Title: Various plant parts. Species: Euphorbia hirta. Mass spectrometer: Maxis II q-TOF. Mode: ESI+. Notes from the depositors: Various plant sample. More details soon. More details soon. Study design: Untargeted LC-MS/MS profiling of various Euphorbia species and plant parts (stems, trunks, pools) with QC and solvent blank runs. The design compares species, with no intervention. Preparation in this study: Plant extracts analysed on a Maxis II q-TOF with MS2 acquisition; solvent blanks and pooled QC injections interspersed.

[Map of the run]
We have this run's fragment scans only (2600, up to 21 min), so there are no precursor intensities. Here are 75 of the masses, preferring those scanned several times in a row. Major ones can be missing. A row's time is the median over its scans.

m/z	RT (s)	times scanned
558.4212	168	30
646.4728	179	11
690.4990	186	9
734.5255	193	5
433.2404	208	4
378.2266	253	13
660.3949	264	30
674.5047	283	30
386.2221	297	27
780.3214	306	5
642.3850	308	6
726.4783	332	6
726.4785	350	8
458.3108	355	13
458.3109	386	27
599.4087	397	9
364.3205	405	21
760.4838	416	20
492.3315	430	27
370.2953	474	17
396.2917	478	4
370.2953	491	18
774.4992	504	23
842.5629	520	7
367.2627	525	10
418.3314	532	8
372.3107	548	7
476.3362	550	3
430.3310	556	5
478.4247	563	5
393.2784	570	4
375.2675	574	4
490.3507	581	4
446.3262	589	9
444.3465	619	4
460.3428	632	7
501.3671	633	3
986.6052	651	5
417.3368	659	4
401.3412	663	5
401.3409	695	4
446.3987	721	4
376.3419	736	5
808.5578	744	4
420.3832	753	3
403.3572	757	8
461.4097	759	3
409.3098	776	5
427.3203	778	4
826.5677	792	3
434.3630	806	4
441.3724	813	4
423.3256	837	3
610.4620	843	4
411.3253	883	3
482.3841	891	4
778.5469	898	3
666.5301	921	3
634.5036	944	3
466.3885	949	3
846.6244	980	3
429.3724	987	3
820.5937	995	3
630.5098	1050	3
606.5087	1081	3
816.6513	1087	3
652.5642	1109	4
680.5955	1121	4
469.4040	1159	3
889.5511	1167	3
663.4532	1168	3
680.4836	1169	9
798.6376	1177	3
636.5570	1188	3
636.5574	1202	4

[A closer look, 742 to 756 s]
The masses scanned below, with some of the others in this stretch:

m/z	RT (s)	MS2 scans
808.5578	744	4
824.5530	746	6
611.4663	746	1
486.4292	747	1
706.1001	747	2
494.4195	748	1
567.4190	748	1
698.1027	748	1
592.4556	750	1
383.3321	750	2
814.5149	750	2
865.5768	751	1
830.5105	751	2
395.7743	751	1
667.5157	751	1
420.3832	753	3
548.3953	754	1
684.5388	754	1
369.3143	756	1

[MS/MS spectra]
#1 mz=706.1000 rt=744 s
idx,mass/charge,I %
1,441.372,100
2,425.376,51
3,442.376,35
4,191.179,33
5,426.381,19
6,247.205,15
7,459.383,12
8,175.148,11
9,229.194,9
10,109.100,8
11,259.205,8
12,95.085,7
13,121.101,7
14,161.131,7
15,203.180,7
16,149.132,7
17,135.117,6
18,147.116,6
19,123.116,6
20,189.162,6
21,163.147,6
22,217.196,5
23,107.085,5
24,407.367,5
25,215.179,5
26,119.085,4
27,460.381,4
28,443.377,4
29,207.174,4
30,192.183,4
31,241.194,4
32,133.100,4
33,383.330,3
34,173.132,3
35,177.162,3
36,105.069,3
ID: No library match. No formula scored well. Low-mass fragments fit 163.147 C12H19+, 147.116 C11H15+, 95.085 C7H11+.

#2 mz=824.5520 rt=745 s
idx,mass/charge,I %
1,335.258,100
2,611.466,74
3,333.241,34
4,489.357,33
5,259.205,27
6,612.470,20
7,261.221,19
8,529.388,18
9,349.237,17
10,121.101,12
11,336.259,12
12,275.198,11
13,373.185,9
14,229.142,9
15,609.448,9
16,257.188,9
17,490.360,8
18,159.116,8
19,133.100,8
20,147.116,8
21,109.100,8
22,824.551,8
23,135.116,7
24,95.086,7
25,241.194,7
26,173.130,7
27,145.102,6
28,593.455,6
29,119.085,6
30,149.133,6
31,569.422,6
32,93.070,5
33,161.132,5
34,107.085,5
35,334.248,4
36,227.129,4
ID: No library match. No formula scored well. Low-mass fragments fit 159.116 C12H15+, 119.085 C9H11+, 109.100 C8H13+, 95.086 C7H11+, 93.070 C7H9+.

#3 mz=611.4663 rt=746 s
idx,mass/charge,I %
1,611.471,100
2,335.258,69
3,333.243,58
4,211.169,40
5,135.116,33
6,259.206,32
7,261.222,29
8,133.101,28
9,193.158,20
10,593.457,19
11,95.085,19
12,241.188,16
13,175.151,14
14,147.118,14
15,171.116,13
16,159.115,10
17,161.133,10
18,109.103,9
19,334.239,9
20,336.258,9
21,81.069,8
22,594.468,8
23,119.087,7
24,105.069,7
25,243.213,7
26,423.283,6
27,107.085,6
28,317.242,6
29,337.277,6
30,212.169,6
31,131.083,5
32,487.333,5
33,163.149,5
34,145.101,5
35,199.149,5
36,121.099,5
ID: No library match. No formula scored well. Low-mass fragments fit 145.101 C11H13+, 95.085 C7H11+.

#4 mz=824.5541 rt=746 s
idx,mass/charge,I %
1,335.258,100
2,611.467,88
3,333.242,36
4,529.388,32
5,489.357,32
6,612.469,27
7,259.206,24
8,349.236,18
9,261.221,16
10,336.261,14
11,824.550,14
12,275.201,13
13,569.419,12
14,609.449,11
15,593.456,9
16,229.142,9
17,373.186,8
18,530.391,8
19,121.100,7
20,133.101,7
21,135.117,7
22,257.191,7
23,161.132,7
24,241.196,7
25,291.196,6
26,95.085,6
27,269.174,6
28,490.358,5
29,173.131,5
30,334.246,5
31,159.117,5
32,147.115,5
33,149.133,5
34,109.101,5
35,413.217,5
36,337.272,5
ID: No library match. No formula scored well. Low-mass fragments fit 159.117 C12H15+, 95.085 C7H11+.

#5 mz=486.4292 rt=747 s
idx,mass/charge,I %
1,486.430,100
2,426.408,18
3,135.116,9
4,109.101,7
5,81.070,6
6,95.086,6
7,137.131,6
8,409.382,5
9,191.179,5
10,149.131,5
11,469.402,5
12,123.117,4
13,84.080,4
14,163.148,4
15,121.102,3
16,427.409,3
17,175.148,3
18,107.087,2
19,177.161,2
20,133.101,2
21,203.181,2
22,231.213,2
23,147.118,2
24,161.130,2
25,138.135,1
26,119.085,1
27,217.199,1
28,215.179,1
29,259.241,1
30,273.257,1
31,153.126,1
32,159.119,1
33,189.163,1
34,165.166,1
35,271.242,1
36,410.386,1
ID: Ion C32H56NO2+, likely [M+H]+ of C32H55NO2; structure open. Class: Prenol lipids.
Annotated peaks: 486.430 precursor; 469.402 C32H53O2+ (NH3 lost); 426.408 C30H52N+ (C2H4O2 lost); 409.382 C30H49+ (C2H7NO2 lost); 273.257 C20H33+; 271.242 C20H31+; 259.241 C19H31+; 215.179 C16H23+; 191.179 C14H23+; 189.163 C14H21+; 175.148 C13H19+; 163.148 C12H19+; 153.126 C10H17O+; 119.085 C9H11+; 109.101 C8H13+; 95.086 C7H11+; 84.080 C5H10N+; 81.070 C6H9+

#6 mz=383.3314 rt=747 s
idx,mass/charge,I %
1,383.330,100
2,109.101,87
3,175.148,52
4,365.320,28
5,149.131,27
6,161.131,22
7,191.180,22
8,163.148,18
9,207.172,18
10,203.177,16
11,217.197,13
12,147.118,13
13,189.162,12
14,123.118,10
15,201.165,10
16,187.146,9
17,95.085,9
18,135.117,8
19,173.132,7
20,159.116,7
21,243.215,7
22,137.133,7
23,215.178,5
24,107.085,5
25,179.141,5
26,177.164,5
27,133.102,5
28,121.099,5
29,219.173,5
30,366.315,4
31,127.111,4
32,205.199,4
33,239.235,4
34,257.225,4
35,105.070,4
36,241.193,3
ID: Ion formula C27H43O+; adduct and structure open. This scan alone may not settle the call.
Annotated peaks: 383.330 precursor; 365.320 C27H41+ (H2O lost); 257.225 C19H29+ (C8H14O lost); 219.173 C15H23O+ (C12H20 lost); 215.178 C16H23+ (C11H20O lost); 177.164 C13H21+; 175.148 C13H19+; 173.132 C13H17+; 163.148 C12H19+; 159.116 C12H15+; 127.111 C8H15O+; 109.101 C8H13+; 107.085 C8H11+; 105.070 C8H9+; 95.085 C7H11+

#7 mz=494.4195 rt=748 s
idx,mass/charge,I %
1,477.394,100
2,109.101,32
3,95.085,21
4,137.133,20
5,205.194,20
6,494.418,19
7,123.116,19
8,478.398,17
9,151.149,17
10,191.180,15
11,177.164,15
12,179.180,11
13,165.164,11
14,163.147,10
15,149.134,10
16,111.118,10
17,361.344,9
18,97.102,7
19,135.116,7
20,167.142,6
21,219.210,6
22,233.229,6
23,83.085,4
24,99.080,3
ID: Ion C30H56NO4+, likely [M+NH4]+ of C30H52O4; structure open.
Annotated peaks: 494.418 precursor; 477.394 C30H53O4+ (NH3 lost); 361.344 C25H45O+ (C5H11NO3 lost); 219.210 C16H27+; 205.194 C15H25+; 191.180 C14H23+; 177.164 C13H21+; 167.142 C11H19O+; 165.164 C12H21+; 163.147 C12H19+; 137.133 C10H17+; 109.101 C8H13+; 97.102 C7H13+; 95.085 C7H11+

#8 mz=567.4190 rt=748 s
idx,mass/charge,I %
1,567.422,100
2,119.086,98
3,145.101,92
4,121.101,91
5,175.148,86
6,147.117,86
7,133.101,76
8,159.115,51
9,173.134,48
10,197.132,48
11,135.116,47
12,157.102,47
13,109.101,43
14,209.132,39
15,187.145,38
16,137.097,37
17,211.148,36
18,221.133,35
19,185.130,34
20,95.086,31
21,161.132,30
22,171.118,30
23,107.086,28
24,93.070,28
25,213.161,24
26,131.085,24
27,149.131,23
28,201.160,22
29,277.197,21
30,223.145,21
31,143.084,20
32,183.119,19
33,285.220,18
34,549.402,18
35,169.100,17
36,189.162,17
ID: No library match. No formula scored well. Low-mass fragments fit 147.117 C11H15+, 145.101 C11H13+, 131.085 C10H11+, 119.086 C9H11+, 109.101 C8H13+, 93.070 C7H9+.

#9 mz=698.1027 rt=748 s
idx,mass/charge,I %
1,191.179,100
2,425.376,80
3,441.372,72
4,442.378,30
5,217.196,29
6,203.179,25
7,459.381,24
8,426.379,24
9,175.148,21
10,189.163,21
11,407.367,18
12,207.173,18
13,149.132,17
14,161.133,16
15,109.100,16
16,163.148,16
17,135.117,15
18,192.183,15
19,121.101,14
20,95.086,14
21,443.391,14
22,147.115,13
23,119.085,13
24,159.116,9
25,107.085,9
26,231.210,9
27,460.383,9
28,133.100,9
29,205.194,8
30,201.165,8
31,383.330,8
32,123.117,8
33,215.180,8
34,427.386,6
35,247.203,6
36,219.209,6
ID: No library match. No formula scored well. Low-mass fragments fit 163.148 C12H19+, 159.116 C12H15+, 119.085 C9H11+, 109.100 C8H13+, 95.086 C7H11+.

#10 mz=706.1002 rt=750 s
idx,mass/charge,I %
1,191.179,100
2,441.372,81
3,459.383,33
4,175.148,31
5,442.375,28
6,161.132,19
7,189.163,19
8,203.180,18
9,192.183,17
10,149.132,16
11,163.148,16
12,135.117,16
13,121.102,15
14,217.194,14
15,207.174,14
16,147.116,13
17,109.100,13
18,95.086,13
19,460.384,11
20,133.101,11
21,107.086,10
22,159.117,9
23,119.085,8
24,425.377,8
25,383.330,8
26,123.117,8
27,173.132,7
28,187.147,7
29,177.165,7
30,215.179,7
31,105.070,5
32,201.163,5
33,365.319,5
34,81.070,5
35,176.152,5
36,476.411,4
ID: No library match. No formula scored well. Low-mass fragments fit 173.132 C13H17+, 163.148 C12H19+, 159.117 C12H15+, 147.116 C11H15+, 119.085 C9H11+, 109.100 C8H13+, 107.086 C8H11+, 105.070 C8H9+, 95.086 C7H11+, 81.070 C6H9+.

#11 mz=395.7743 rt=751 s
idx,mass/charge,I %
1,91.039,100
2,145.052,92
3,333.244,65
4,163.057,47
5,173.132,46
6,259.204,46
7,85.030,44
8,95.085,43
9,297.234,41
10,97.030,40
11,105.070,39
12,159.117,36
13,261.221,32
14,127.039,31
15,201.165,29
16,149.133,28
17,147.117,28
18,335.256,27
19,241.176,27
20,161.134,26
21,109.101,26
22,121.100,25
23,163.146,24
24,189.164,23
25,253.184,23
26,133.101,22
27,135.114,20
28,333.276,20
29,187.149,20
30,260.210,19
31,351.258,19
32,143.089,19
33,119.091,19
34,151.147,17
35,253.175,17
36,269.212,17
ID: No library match. No formula scored well. Low-mass fragments fit 173.132 C13H17+, 159.117 C12H15+, 151.147 C11H19+, 127.039 C6H7O3+, 109.101 C8H13+, 105.070 C8H9+, 95.085 C7H11+, 91.039 C3H7O3+.

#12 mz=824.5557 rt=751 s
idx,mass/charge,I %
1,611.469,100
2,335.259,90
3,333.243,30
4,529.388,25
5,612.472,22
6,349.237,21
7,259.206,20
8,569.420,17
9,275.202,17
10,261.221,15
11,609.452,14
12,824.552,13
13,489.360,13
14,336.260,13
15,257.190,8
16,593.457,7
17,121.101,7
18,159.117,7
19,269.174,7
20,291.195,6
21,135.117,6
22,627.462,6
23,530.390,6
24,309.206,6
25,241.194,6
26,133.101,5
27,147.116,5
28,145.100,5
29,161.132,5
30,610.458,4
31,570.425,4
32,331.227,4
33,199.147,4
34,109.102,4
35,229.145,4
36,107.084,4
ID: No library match. No formula scored well. Low-mass fragments fit 159.117 C12H15+, 147.116 C11H15+.

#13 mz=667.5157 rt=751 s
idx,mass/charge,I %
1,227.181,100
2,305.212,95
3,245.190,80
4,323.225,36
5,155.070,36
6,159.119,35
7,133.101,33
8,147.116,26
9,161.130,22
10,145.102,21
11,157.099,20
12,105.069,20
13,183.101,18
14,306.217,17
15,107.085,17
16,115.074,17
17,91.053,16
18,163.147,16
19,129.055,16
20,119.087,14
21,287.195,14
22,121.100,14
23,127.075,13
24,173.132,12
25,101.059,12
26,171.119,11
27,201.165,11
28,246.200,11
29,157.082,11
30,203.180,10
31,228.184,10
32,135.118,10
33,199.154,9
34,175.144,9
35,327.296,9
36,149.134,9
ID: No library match. No formula scored well. Low-mass fragments fit 173.132 C13H17+, 163.147 C12H19+, 155.070 C8H11O3+, 147.116 C11H15+, 129.055 C6H9O3+, 127.075 C7H11O2+, 107.085 C8H11+, 105.069 C8H9+.

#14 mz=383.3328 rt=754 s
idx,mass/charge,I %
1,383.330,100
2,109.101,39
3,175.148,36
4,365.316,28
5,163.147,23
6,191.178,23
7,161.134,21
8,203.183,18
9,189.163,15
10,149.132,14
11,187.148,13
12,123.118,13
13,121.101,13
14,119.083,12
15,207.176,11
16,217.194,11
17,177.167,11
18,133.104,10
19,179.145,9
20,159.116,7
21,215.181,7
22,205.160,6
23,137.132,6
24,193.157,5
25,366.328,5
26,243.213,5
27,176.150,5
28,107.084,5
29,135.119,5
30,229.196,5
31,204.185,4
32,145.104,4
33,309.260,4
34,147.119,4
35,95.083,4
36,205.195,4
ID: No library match. No formula scored well. Low-mass fragments fit 159.116 C12H15+, 137.132 C10H17+, 109.101 C8H13+.

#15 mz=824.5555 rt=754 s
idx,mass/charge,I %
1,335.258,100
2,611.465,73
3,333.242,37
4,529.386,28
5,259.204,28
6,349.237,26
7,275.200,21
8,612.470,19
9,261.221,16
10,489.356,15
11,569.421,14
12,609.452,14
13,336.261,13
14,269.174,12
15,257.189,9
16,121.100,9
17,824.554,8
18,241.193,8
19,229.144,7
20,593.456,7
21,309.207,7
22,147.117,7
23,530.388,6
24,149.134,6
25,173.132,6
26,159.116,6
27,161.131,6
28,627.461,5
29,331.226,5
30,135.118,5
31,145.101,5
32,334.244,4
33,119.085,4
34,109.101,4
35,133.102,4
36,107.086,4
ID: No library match. No formula scored well. Low-mass fragments fit 173.132 C13H17+, 159.116 C12H15+, 147.117 C11H15+.

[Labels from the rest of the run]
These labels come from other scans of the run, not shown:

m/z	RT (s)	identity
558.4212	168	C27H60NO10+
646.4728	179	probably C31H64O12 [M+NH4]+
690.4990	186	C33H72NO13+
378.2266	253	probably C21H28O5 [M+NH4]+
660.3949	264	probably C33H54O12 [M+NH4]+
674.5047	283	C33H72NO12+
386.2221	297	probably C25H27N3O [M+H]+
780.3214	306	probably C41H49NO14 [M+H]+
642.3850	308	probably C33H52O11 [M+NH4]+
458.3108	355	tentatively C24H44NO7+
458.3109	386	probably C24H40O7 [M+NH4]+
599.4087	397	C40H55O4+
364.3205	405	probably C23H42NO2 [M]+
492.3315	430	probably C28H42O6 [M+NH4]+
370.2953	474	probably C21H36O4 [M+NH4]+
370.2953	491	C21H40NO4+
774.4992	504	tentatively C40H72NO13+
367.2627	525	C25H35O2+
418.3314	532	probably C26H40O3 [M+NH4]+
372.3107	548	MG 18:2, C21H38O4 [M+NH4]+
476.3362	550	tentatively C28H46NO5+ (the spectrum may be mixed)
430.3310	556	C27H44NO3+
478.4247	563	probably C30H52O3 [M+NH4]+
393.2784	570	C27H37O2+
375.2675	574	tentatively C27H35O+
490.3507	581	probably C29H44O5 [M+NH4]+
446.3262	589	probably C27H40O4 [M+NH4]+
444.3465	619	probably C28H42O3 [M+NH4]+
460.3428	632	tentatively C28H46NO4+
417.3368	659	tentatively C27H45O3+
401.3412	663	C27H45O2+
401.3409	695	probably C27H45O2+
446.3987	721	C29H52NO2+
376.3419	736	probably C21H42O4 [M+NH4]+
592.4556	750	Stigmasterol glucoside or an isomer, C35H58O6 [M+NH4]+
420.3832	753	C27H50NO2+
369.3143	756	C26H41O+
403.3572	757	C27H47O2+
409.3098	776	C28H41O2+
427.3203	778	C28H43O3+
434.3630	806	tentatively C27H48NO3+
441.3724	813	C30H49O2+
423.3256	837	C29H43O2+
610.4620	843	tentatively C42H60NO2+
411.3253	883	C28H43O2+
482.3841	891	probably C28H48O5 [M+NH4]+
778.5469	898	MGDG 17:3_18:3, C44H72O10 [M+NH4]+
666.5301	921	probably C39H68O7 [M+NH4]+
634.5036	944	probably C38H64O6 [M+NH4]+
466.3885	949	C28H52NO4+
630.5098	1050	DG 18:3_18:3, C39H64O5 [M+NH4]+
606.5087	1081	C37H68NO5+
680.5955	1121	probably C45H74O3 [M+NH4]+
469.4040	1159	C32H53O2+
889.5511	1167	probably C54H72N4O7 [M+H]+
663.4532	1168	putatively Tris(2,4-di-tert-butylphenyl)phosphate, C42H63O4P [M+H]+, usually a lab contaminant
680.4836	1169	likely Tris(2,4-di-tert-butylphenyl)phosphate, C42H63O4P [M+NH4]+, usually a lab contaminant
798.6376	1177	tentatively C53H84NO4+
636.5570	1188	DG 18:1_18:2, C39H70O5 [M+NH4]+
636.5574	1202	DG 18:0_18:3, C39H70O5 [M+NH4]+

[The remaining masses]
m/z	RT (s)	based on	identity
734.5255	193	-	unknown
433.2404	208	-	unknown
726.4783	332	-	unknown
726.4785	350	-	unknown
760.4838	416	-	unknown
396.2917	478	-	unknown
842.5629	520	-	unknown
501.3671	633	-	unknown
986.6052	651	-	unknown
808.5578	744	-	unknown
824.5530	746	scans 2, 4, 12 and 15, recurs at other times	unknown (perhaps background, or a peak's tail)
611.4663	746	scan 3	unknown
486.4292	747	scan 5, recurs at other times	probably C32H55NO2 [M+H]+ (perhaps background, or a peak's tail)
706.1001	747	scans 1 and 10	unknown
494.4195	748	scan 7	probably C30H52O4 [M+NH4]+
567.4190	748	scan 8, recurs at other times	unknown (perhaps background, or a peak's tail)
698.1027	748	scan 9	unknown
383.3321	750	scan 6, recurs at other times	probably C27H43O+ (perhaps background, or a peak's tail)
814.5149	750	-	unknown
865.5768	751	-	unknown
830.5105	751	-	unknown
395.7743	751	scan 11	unknown
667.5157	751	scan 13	unknown
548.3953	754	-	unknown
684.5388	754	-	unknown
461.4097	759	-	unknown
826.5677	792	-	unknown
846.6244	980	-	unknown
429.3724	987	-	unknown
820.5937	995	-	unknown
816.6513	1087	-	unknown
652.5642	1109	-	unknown